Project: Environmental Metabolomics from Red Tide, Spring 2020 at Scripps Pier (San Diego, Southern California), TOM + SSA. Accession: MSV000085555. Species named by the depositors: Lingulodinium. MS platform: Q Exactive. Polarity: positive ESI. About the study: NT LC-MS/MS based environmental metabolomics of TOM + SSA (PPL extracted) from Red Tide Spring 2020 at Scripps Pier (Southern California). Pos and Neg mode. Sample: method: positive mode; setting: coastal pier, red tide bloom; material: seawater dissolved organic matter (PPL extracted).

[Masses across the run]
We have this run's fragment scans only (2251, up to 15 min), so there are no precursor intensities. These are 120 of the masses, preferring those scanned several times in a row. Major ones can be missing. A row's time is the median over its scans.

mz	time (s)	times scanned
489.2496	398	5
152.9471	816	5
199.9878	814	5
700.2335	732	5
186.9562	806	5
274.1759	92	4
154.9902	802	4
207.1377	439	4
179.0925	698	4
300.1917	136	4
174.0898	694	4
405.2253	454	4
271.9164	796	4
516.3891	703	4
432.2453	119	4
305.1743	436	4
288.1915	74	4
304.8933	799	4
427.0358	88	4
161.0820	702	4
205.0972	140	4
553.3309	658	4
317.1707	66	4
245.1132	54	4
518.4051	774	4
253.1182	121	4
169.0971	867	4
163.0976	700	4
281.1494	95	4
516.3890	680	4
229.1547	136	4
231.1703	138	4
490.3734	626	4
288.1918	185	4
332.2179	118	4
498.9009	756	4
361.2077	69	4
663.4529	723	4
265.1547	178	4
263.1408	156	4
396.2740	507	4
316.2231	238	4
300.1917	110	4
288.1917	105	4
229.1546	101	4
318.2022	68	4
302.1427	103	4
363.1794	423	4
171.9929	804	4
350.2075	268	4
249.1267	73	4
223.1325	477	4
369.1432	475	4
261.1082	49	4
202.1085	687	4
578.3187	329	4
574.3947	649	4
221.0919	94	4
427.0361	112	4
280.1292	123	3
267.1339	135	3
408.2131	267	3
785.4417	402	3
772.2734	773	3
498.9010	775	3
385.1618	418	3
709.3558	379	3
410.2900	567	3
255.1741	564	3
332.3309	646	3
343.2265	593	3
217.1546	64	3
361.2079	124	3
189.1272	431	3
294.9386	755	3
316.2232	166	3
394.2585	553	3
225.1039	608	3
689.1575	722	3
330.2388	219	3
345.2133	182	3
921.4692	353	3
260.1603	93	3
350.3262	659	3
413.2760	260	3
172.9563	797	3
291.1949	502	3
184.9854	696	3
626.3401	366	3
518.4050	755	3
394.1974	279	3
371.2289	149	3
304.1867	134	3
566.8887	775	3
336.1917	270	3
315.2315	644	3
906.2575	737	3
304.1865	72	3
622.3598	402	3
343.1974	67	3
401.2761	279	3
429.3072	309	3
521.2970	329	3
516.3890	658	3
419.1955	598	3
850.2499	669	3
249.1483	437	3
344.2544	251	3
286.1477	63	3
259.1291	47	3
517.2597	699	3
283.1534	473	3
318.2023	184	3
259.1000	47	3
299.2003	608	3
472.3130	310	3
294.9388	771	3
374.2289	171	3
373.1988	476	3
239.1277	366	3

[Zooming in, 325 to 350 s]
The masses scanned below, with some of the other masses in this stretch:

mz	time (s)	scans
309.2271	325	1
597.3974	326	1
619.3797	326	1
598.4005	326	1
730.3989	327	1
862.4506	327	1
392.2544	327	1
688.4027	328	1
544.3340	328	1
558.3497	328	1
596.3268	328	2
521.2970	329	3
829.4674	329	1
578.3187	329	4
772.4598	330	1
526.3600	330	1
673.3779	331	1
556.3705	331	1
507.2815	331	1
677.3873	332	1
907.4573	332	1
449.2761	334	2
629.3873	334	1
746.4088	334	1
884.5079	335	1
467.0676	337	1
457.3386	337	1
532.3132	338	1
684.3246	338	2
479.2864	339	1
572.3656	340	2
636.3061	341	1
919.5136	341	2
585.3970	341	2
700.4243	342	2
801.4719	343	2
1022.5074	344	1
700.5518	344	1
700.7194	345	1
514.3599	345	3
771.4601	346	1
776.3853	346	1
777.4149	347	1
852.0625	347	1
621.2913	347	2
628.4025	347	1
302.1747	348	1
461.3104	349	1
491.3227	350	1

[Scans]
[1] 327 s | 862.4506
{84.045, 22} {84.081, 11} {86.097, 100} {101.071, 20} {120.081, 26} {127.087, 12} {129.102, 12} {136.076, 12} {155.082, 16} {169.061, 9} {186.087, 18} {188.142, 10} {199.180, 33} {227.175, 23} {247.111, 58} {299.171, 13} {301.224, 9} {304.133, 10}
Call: Low-mass fragments fit 169.061 C7H9N2O3+, 155.082 C7H11N2O2+, 136.076 C8H10NO+, 127.087 C6H11N2O+, 101.071 C4H9N2O+, 86.097 C5H12N+, 84.081 C5H10N+, 84.045 C4H6NO+. Often a marker: 86.097 (leucine or isoleucine immonium), 84.045 (glutamate or glutamine fragment); isomers are possible.

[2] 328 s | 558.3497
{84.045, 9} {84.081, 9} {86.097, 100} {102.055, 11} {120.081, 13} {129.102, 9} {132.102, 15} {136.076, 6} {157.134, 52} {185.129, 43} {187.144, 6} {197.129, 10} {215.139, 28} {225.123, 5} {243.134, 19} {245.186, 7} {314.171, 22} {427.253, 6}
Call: Likely formula C26H47N5O8 ([M+H]+, ion C26H48N5O8+).
Fragment ions:
- 84.045: C4H6NO+
- 84.081: C5H10N+
- 86.097: C5H12N+
- 102.055: C4H8NO2+
- 132.102: C6H14NO2+
- 136.076: C8H10NO+
- 157.134: C8H17N2O+
- 185.129: C9H17N2O2+
- 187.144: C9H19N2O2+
- 197.129: C10H17N2O2+
- 215.139: C10H19N2O3+
- 225.123: C11H17N2O3+
- 243.134: C11H19N2O4+
- 245.186: C12H25N2O3+
- 314.171: C14H24N3O5+

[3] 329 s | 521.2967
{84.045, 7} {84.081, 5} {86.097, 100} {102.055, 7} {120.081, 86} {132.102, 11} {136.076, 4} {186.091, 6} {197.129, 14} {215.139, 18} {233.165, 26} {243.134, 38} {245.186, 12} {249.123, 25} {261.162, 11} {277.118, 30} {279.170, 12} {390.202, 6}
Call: Likely formula C26H40N4O7 ([M+H]+, ion C26H41N4O7+).
Fragment ions:
- 84.045: C4H6NO+
- 84.081: C5H10N+
- 86.097: C5H12N+
- 102.055: C4H8NO2+
- 132.102: C6H14NO2+
- 136.076: C8H10NO+
- 186.091: C12H12NO+
- 197.129: C10H17N2O2+
- 215.139: C10H19N2O3+
- 233.165: C14H21N2O+
- 243.134: C11H19N2O4+
- 245.186: C12H25N2O3+
- 249.123: C13H17N2O3+
- 277.118: C14H17N2O4+
- 279.170: C15H23N2O3+
- 390.202: C20H28N3O5+

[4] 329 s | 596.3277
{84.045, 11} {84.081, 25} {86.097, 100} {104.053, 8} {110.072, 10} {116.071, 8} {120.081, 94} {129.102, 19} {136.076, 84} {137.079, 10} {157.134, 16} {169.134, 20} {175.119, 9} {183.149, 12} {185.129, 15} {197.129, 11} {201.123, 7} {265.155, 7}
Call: Ion formula probably C28H46N5O9+. Another ion of the same compound would help confirm this.
Fragment ions:
- 84.045: C4H6NO+
- 84.081: C5H10N+
- 86.097: C5H12N+
- 110.072: C5H8N3+
- 116.071: C5H10NO2+
- 136.076: C8H10NO+
- 157.134: C8H17N2O+
- 169.134: C9H17N2O+
- 175.119: C6H15N4O2+
- 183.149: C10H19N2O+
- 185.129: C9H17N2O2+
- 197.129: C10H17N2O2+
- 201.123: C9H17N2O3+
- 265.155: C14H21N2O3+

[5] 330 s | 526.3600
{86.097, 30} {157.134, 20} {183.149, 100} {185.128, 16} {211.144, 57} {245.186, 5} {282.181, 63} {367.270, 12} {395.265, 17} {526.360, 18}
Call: Likely formula C26H47N5O6 ([M+H]+, ion C26H48N5O6+). Class: Polypeptides.
Fragment ions:
- 86.097: C5H12N+
- 157.134: C8H17N2O+
- 183.149: C10H19N2O+
- 185.128: C9H17N2O2+
- 211.144: C11H19N2O2+
- 245.186: C12H25N2O3+
- 282.181: C14H24N3O3+
- 367.270: C19H35N4O3+
- 395.265: C20H35N4O4+
- 526.360: precursor

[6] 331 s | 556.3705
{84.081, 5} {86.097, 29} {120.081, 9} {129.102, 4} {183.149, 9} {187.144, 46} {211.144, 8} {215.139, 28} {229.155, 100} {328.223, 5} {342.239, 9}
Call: Likely formula C27H49N5O7 ([M+H]+, ion C27H50N5O7+). Class: Polypeptides.
Fragment ions:
- 84.081: C5H10N+
- 86.097: C5H12N+
- 183.149: C10H19N2O+
- 187.144: C9H19N2O2+
- 211.144: C11H19N2O2+
- 215.139: C10H19N2O3+
- 229.155: C11H21N2O3+
- 328.223: C16H30N3O4+
- 342.239: C17H32N3O4+

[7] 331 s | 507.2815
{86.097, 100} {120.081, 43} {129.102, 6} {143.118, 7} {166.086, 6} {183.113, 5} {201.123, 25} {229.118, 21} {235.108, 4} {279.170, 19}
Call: Likely formula C25H38N4O7 ([M+H]+, ion C25H39N4O7+).
Fragment ions:
- 86.097: C5H12N+
- 143.118: C7H15N2O+
- 166.086: C9H12NO2+
- 183.113: C9H15N2O2+
- 201.123: C9H17N2O3+
- 229.118: C10H17N2O4+
- 235.108: C12H15N2O3+
- 279.170: C15H23N2O3+

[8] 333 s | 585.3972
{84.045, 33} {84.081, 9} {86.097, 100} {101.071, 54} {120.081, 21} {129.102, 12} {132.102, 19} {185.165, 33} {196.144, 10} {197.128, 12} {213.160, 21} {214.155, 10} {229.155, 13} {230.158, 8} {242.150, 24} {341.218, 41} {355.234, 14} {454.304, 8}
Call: Tentatively CC(C)CC(N)C(=O)NC(C(=O)NC(CCC(N)=O)C(=O)NC(CC(C)C)C(=O)NC(CC(C)C)C(=O)O)C(C)C or a related isomer (C28H52N6O7, [M+H]+). Class: Carboxylic acids and derivatives.
Fragment ions:
- 84.045: C4H6NO+
- 84.081: C5H10N+
- 86.097: C5H12N+
- 101.071: C4H9N2O+
- 132.102: C6H14NO2+
- 185.165: C10H21N2O+
- 196.144: C10H18N3O+
- 197.128: C10H17N2O2+
- 213.160: C11H21N2O2+
- 214.155: C10H20N3O2+
- 229.155: C11H21N2O3+
- 242.150: C11H20N3O3+
- 341.218: C16H29N4O4+
- 355.234: C17H31N4O4+
- 454.304: C22H40N5O5+

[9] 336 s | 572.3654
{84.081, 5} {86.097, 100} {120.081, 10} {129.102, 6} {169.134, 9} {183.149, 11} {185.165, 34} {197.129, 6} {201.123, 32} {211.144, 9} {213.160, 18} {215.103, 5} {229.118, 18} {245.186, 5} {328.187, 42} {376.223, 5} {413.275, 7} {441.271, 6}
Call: Likely formula C27H49N5O8 ([M+H]+, ion C27H50N5O8+).
Fragment ions:
- 84.081: C5H10N+
- 86.097: C5H12N+
- 169.134: C9H17N2O+
- 183.149: C10H19N2O+
- 185.165: C10H21N2O+
- 197.129: C10H17N2O2+
- 201.123: C9H17N2O3+
- 211.144: C11H19N2O2+
- 213.160: C11H21N2O2+
- 215.103: C9H15N2O4+
- 229.118: C10H17N2O4+
- 245.186: C12H25N2O3+
- 328.187: C15H26N3O5+
- 413.275: C20H37N4O5+
- 441.271: C21H37N4O6+

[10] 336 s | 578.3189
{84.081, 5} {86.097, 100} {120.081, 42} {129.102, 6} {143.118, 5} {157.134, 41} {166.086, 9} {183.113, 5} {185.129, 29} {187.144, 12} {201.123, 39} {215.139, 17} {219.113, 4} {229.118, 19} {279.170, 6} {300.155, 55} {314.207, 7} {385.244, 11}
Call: Likely formula C28H43N5O8 ([M+H]+, ion C28H44N5O8+). This scan alone may not settle the call.
Fragment ions:
- 84.081: C5H10N+
- 86.097: C5H12N+
- 143.118: C7H15N2O+
- 157.134: C8H17N2O+
- 166.086: C9H12NO2+
- 183.113: C9H15N2O2+
- 185.129: C9H17N2O2+
- 187.144: C9H19N2O2+
- 201.123: C9H17N2O3+
- 215.139: C10H19N2O3+
- 219.113: C12H15N2O2+
- 229.118: C10H17N2O4+
- 279.170: C15H23N2O3+
- 300.155: C13H22N3O5+
- 314.207: C15H28N3O4+
- 385.244: C18H33N4O5+

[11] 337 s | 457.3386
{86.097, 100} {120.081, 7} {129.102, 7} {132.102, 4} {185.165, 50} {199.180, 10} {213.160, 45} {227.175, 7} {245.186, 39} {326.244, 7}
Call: Likely formula C23H44N4O5 ([M+H]+, ion C23H45N4O5+).
Fragment ions:
- 86.097: C5H12N+
- 132.102: C6H14NO2+
- 185.165: C10H21N2O+
- 199.180: C11H23N2O+
- 213.160: C11H21N2O2+
- 227.175: C12H23N2O2+
- 245.186: C12H25N2O3+
- 326.244: C17H32N3O3+

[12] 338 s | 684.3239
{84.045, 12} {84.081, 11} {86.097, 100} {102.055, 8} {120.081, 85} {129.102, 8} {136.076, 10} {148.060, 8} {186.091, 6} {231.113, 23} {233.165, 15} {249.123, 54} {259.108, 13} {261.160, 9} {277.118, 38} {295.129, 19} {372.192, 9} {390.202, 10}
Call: Likely formula C34H45N5O10 ([M+H]+, ion C34H46N5O10+).
Fragment ions:
- 84.045: C4H6NO+
- 84.081: C5H10N+
- 86.097: C5H12N+
- 102.055: C4H8NO2+
- 136.076: C8H10NO+
- 148.060: C5H10NO4+
- 186.091: C12H12NO+
- 231.113: C13H15N2O2+
- 233.165: C14H21N2O+
- 249.123: C13H17N2O3+
- 259.108: C14H15N2O3+
- 261.160: C15H21N2O2+
- 277.118: C14H17N2O4+
- 295.129: C14H19N2O5+
- 372.192: C20H26N3O4+
- 390.202: C20H28N3O5+

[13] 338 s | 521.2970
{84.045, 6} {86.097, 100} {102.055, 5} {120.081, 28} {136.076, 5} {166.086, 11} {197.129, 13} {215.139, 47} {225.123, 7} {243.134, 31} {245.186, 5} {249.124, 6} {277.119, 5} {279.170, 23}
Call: Likely formula C26H40N4O7 ([M+H]+, ion C26H41N4O7+).
Fragment ions:
- 84.045: C4H6NO+
- 86.097: C5H12N+
- 102.055: C4H8NO2+
- 136.076: C8H10NO+
- 166.086: C9H12NO2+
- 197.129: C10H17N2O2+
- 215.139: C10H19N2O3+
- 225.123: C11H17N2O3+
- 243.134: C11H19N2O4+
- 245.186: C12H25N2O3+
- 249.124: C13H17N2O3+
- 277.119: C14H17N2O4+
- 279.170: C15H23N2O3+

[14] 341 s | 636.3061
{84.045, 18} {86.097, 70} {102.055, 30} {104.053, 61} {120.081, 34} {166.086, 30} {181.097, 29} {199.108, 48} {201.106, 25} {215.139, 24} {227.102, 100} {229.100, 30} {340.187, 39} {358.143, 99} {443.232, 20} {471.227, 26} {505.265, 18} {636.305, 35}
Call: Likely formula C30H45N5O8S ([M+H]+, ion C30H46N5O8S+). Class: Polypeptides.
Chance of each structure for C30H45N5O8S [M+H]+:
- CCC(C)C(NC(=O)C(CCC(=O)O)NC(=O)C1CCCN1C(=O)C(N)CCSC)C(=O)NC(Cc1ccccc1)C(=O)O (in silico), p=0.10
- none of these, p=0.90
Fragment ions:
- 84.045: C4H6NO+
- 86.097: C5H12N+
- 102.055: C4H8NO2+
- 104.053: C4H10NS+
- 166.086: C9H12NO2+
- 181.097: C9H13N2O2+
- 199.108: C9H15N2O3+
- 201.106: C9H17N2OS+
- 215.139: C10H19N2O3+
- 227.102: C10H15N2O4+
- 229.100: C10H17N2O2S+
- 340.187: C16H26N3O5+
- 358.143: C15H24N3O5S+
- 636.305: precursor

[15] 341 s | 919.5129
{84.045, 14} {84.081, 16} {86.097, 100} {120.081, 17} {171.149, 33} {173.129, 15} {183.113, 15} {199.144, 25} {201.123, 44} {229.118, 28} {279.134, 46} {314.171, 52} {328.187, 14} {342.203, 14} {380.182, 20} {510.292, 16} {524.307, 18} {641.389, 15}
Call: Likely formula C44H70N8O13 ([M+H]+, ion C44H71N8O13+).
Fragment ions:
- 84.045: C4H6NO+
- 84.081: C5H10N+
- 86.097: C5H12N+
- 171.149: C9H19N2O+
- 173.129: C8H17N2O2+
- 183.113: C9H15N2O2+
- 199.144: C10H19N2O2+
- 201.123: C9H17N2O3+
- 229.118: C10H17N2O4+
- 279.134: C14H19N2O4+
- 314.171: C14H24N3O5+
- 328.187: C15H26N3O5+
- 342.203: C16H28N3O5+
- 380.182: C18H26N3O6+

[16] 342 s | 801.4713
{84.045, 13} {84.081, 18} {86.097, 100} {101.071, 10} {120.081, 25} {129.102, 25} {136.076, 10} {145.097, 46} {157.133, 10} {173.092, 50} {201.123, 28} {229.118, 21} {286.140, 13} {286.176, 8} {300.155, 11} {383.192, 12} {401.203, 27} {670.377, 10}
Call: Likely formula C36H64N8O12 ([M+H]+, ion C36H65N8O12+). Class: Carboxylic acids and derivatives.
Fragment ions:
- 84.045: C4H6NO+
- 84.081: C5H10N+
- 86.097: C5H12N+
- 101.071: C4H9N2O+
- 136.076: C8H10NO+
- 145.097: C6H13N2O2+
- 157.133: C8H17N2O+
- 173.092: C7H13N2O3+
- 201.123: C9H17N2O3+
- 229.118: C10H17N2O4+
- 286.140: C12H20N3O5+
- 286.176: C13H24N3O4+
- 300.155: C13H22N3O5+
- 670.377: C30H52N7O10+

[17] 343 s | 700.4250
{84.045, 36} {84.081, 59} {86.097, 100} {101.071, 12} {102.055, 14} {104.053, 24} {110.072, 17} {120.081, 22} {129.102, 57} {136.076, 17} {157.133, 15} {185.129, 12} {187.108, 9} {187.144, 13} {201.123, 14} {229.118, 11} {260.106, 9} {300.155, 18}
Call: Low-mass fragments fit 157.133 C8H17N2O+, 136.076 C8H10NO+, 110.072 C5H8N3+, 102.055 C4H8NO2+, 101.071 C4H9N2O+, 86.097 C5H12N+, 84.081 C5H10N+, 84.045 C4H6NO+. Often a marker: 136.076 (tyrosine immonium), 110.072 (histidine immonium), 86.097 (leucine or isoleucine immonium); isomers are possible.

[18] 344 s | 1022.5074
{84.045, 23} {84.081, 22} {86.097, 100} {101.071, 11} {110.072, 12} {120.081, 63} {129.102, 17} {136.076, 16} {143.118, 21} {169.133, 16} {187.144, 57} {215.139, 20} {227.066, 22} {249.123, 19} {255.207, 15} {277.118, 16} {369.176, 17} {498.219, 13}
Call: Low-mass fragments fit 169.133 C9H17N2O+, 143.118 C7H15N2O+, 136.076 C8H10NO+, 110.072 C5H8N3+, 101.071 C4H9N2O+, 86.097 C5H12N+, 84.081 C5H10N+, 84.045 C4H6NO+. Often a marker: 136.076 (tyrosine immonium), 86.097 (leucine or isoleucine immonium), 84.081 (lysine or pipecolate immonium); isomers are possible.

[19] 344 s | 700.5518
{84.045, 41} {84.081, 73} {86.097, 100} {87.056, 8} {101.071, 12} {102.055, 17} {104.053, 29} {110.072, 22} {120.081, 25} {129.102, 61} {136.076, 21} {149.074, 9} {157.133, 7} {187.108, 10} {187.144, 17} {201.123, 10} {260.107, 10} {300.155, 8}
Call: Low-mass fragments fit 157.133 C8H17N2O+, 136.076 C8H10NO+, 110.072 C5H8N3+, 102.055 C4H8NO2+, 101.071 C4H9N2O+, 87.056 C3H7N2O+, 86.097 C5H12N+, 84.081 C5H10N+, 84.045 C4H6NO+. Often a marker: 136.076 (tyrosine immonium), 110.072 (histidine immonium), 86.097 (leucine or isoleucine immonium); isomers are possible.

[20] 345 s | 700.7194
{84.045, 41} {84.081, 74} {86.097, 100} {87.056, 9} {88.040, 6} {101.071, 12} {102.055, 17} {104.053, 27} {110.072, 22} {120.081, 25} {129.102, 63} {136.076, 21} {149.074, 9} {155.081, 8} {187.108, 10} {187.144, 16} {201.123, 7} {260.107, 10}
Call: Low-mass fragments fit 155.081 C7H11N2O2+, 136.076 C8H10NO+, 110.072 C5H8N3+, 102.055 C4H8NO2+, 101.071 C4H9N2O+, 88.040 C3H6NO2+, 87.056 C3H7N2O+, 86.097 C5H12N+, 84.081 C5H10N+, 84.045 C4H6NO+. Often a marker: 136.076 (tyrosine immonium), 110.072 (histidine immonium), 86.097 (leucine or isoleucine immonium); isomers are possible.

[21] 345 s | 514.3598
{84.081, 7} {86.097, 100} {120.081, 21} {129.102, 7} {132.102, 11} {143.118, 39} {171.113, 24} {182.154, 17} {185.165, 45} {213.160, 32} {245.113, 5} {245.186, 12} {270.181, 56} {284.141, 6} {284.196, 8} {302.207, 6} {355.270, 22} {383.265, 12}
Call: Likely formula C25H47N5O6 ([M+H]+, ion C25H48N5O6+).
Fragment ions:
- 84.081: C5H10N+
- 86.097: C5H12N+
- 132.102: C6H14NO2+
- 143.118: C7H15N2O+
- 171.113: C8H15N2O2+
- 182.154: C11H20NO+
- 185.165: C10H21N2O+
- 213.160: C11H21N2O2+
- 245.113: C10H17N2O5+
- 245.186: C12H25N2O3+
- 270.181: C13H24N3O3+
- 284.196: C14H26N3O3+
- 302.207: C14H28N3O4+
- 355.270: C18H35N4O3+
- 383.265: C19H35N4O4+

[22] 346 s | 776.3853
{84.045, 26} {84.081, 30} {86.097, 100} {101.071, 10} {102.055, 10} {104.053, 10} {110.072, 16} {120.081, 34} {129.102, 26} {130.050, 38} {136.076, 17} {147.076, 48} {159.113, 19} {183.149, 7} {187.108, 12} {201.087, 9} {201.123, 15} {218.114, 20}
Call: Low-mass fragments fit 159.113 C7H15N2O2+, 147.076 C5H11N2O3+, 136.076 C8H10NO+, 130.050 C5H8NO3+, 110.072 C5H8N3+, 102.055 C4H8NO2+, 101.071 C4H9N2O+, 86.097 C5H12N+, 84.081 C5H10N+, 84.045 C4H6NO+. Often a marker: 136.076 (tyrosine immonium), 110.072 (histidine immonium), 86.097 (leucine or isoleucine immonium); isomers are possible.

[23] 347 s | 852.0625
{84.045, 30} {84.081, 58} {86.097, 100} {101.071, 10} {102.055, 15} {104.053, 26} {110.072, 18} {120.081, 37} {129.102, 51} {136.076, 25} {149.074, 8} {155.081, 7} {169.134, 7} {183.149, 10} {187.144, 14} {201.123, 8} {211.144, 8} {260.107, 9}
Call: Low-mass fragments fit 169.134 C9H17N2O+, 155.081 C7H11N2O2+, 136.076 C8H10NO+, 110.072 C5H8N3+, 102.055 C4H8NO2+, 101.071 C4H9N2O+, 86.097 C5H12N+, 84.081 C5H10N+, 84.045 C4H6NO+. Often a marker: 136.076 (tyrosine immonium), 110.072 (histidine immonium), 86.097 (leucine or isoleucine immonium); isomers are possible.

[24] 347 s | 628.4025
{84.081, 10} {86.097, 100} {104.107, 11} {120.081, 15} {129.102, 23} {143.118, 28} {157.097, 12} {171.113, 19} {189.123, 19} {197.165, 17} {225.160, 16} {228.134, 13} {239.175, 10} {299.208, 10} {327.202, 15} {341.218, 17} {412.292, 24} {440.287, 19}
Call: Likely formula C29H53N7O8 ([M+H]+, ion C29H54N7O8+).
Fragment ions:
- 84.081: C5H10N+
- 86.097: C5H12N+
- 104.107: C5H14NO+
- 143.118: C7H15N2O+
- 157.097: C7H13N2O2+
- 171.113: C8H15N2O2+
- 189.123: C8H17N2O3+
- 197.165: C11H21N2O+
- 225.160: C12H21N2O2+
- 228.134: C10H18N3O3+
- 239.175: C13H23N2O2+
- 299.208: C14H27N4O3+
- 440.287: C21H38N5O5+

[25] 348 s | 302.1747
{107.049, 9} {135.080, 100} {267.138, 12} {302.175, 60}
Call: Composition C18H24NO3+; not identified further. Class: Benzene and substituted derivatives.
Fragment ions:
- 107.049: C7H7O+
- 135.080: C9H11O+
- 267.138: C18H19O2+ loss of H2O + NH3
- 302.175: precursor

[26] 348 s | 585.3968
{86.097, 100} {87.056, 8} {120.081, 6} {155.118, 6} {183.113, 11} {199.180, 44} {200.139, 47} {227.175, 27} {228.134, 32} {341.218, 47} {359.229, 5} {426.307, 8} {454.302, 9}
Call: Likely formula C28H52N6O7 ([M+H]+, ion C28H53N6O7+).
Fragment ions:
- 86.097: C5H12N+
- 87.056: C3H7N2O+
- 155.118: C8H15N2O+
- 183.113: C9H15N2O2+
- 199.180: C11H23N2O+
- 200.139: C9H18N3O2+
- 227.175: C12H23N2O2+
- 228.134: C10H18N3O3+
- 341.218: C16H29N4O4+
- 359.229: C16H31N4O5+
- 426.307: C21H40N5O4+
- 454.302: C22H40N5O5+

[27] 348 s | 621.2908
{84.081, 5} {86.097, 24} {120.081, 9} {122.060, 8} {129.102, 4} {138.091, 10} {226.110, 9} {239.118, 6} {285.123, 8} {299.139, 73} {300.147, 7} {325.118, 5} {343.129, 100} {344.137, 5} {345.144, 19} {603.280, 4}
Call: Likely formula C33H40N4O8 ([M+H]+, ion C33H41N4O8+). Class: Tetrapyrroles and derivatives.
Chance of each structure for C33H40N4O8 [M+H]+:
- C=CC1=C(C)C(=O)NC1(O)Cc1[nH]c(Cc2[nH]c3c(c2C)C(=O)CC3=C2NC(C(=O)O)C(C)C2CCC(=O)O)c(CC)c1CO, p=0.16
- C=CC1=C(C)C(=O)NC1(O)Cc1[nH]c(Cc2[nH]c3c(c2C)C(=O)CC3=C2NC(CC(=O)O)C(C)C2CC(=O)O)c(CC)c1CO, p=0.04
- none of these, p=0.80
Fragment ions:
- 84.081: C5H10N+
- 86.097: C5H12N+
- 122.060: C7H8NO+
- 138.091: C8H12NO+
- 239.118: C15H15N2O+
- 285.123: C16H17N2O3+
- 299.139: C17H19N2O3+
- 325.118: C18H17N2O4+
- 343.129: C18H19N2O5+
- 345.144: C18H21N2O5+
- 603.280: C33H39N4O7+ loss of H2O

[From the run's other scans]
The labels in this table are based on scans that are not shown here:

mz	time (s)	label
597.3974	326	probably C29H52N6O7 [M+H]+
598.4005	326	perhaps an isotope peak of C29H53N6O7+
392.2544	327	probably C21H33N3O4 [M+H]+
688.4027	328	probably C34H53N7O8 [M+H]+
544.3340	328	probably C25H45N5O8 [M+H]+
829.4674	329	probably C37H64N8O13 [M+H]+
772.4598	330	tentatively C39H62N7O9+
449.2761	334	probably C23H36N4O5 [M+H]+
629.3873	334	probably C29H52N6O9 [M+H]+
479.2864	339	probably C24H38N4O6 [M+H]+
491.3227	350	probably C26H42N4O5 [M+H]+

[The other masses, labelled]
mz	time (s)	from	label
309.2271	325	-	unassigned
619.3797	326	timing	probably [M+Na]+ of the molecule that gives 597.3974 (C29H52N6O7)
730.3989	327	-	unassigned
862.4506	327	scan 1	unassigned
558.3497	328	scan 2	probably C26H47N5O8 [M+H]+
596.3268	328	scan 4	tentatively C28H46N5O9+
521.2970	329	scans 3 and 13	probably C26H40N4O7 [M+H]+
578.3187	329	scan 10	probably C28H43N5O8 [M+H]+
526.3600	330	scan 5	probably C26H47N5O6 [M+H]+
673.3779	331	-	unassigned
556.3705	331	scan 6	probably C27H49N5O7 [M+H]+
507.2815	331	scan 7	probably C25H38N4O7 [M+H]+
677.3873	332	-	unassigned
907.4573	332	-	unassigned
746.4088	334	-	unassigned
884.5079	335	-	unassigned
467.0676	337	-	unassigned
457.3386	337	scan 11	probably C23H44N4O5 [M+H]+
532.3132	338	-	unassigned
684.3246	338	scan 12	probably C34H45N5O10 [M+H]+
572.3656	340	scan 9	probably C27H49N5O8 [M+H]+
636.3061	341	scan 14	probably C30H45N5O8S [M+H]+
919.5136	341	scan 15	probably C44H70N8O13 [M+H]+
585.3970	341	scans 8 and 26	tentatively CC(C)CC(N)C(=O)NC(C(=O)NC(CCC(N)=O)C(=O)NC(CC(C)C)C(=O)NC(CC(C)C)C(=O)O)C(C)C or an isomer, C28H52N6O7 [M+H]+
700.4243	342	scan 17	unassigned
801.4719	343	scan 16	probably C36H64N8O12 [M+H]+
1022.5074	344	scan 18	unassigned
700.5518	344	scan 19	unassigned
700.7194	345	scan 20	unassigned
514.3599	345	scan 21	probably C25H47N5O6 [M+H]+
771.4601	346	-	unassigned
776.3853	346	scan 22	unassigned
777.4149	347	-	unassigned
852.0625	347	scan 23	unassigned
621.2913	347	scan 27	probably C33H40N4O8 [M+H]+
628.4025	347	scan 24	probably C29H53N7O8 [M+H]+
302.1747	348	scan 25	C18H24NO3+
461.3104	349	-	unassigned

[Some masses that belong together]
- At 326 s, 2 masses probably come from one molecule, C29H52N6O7: 597.3974 [M+H]+ and 619.3797 [M+Na]+.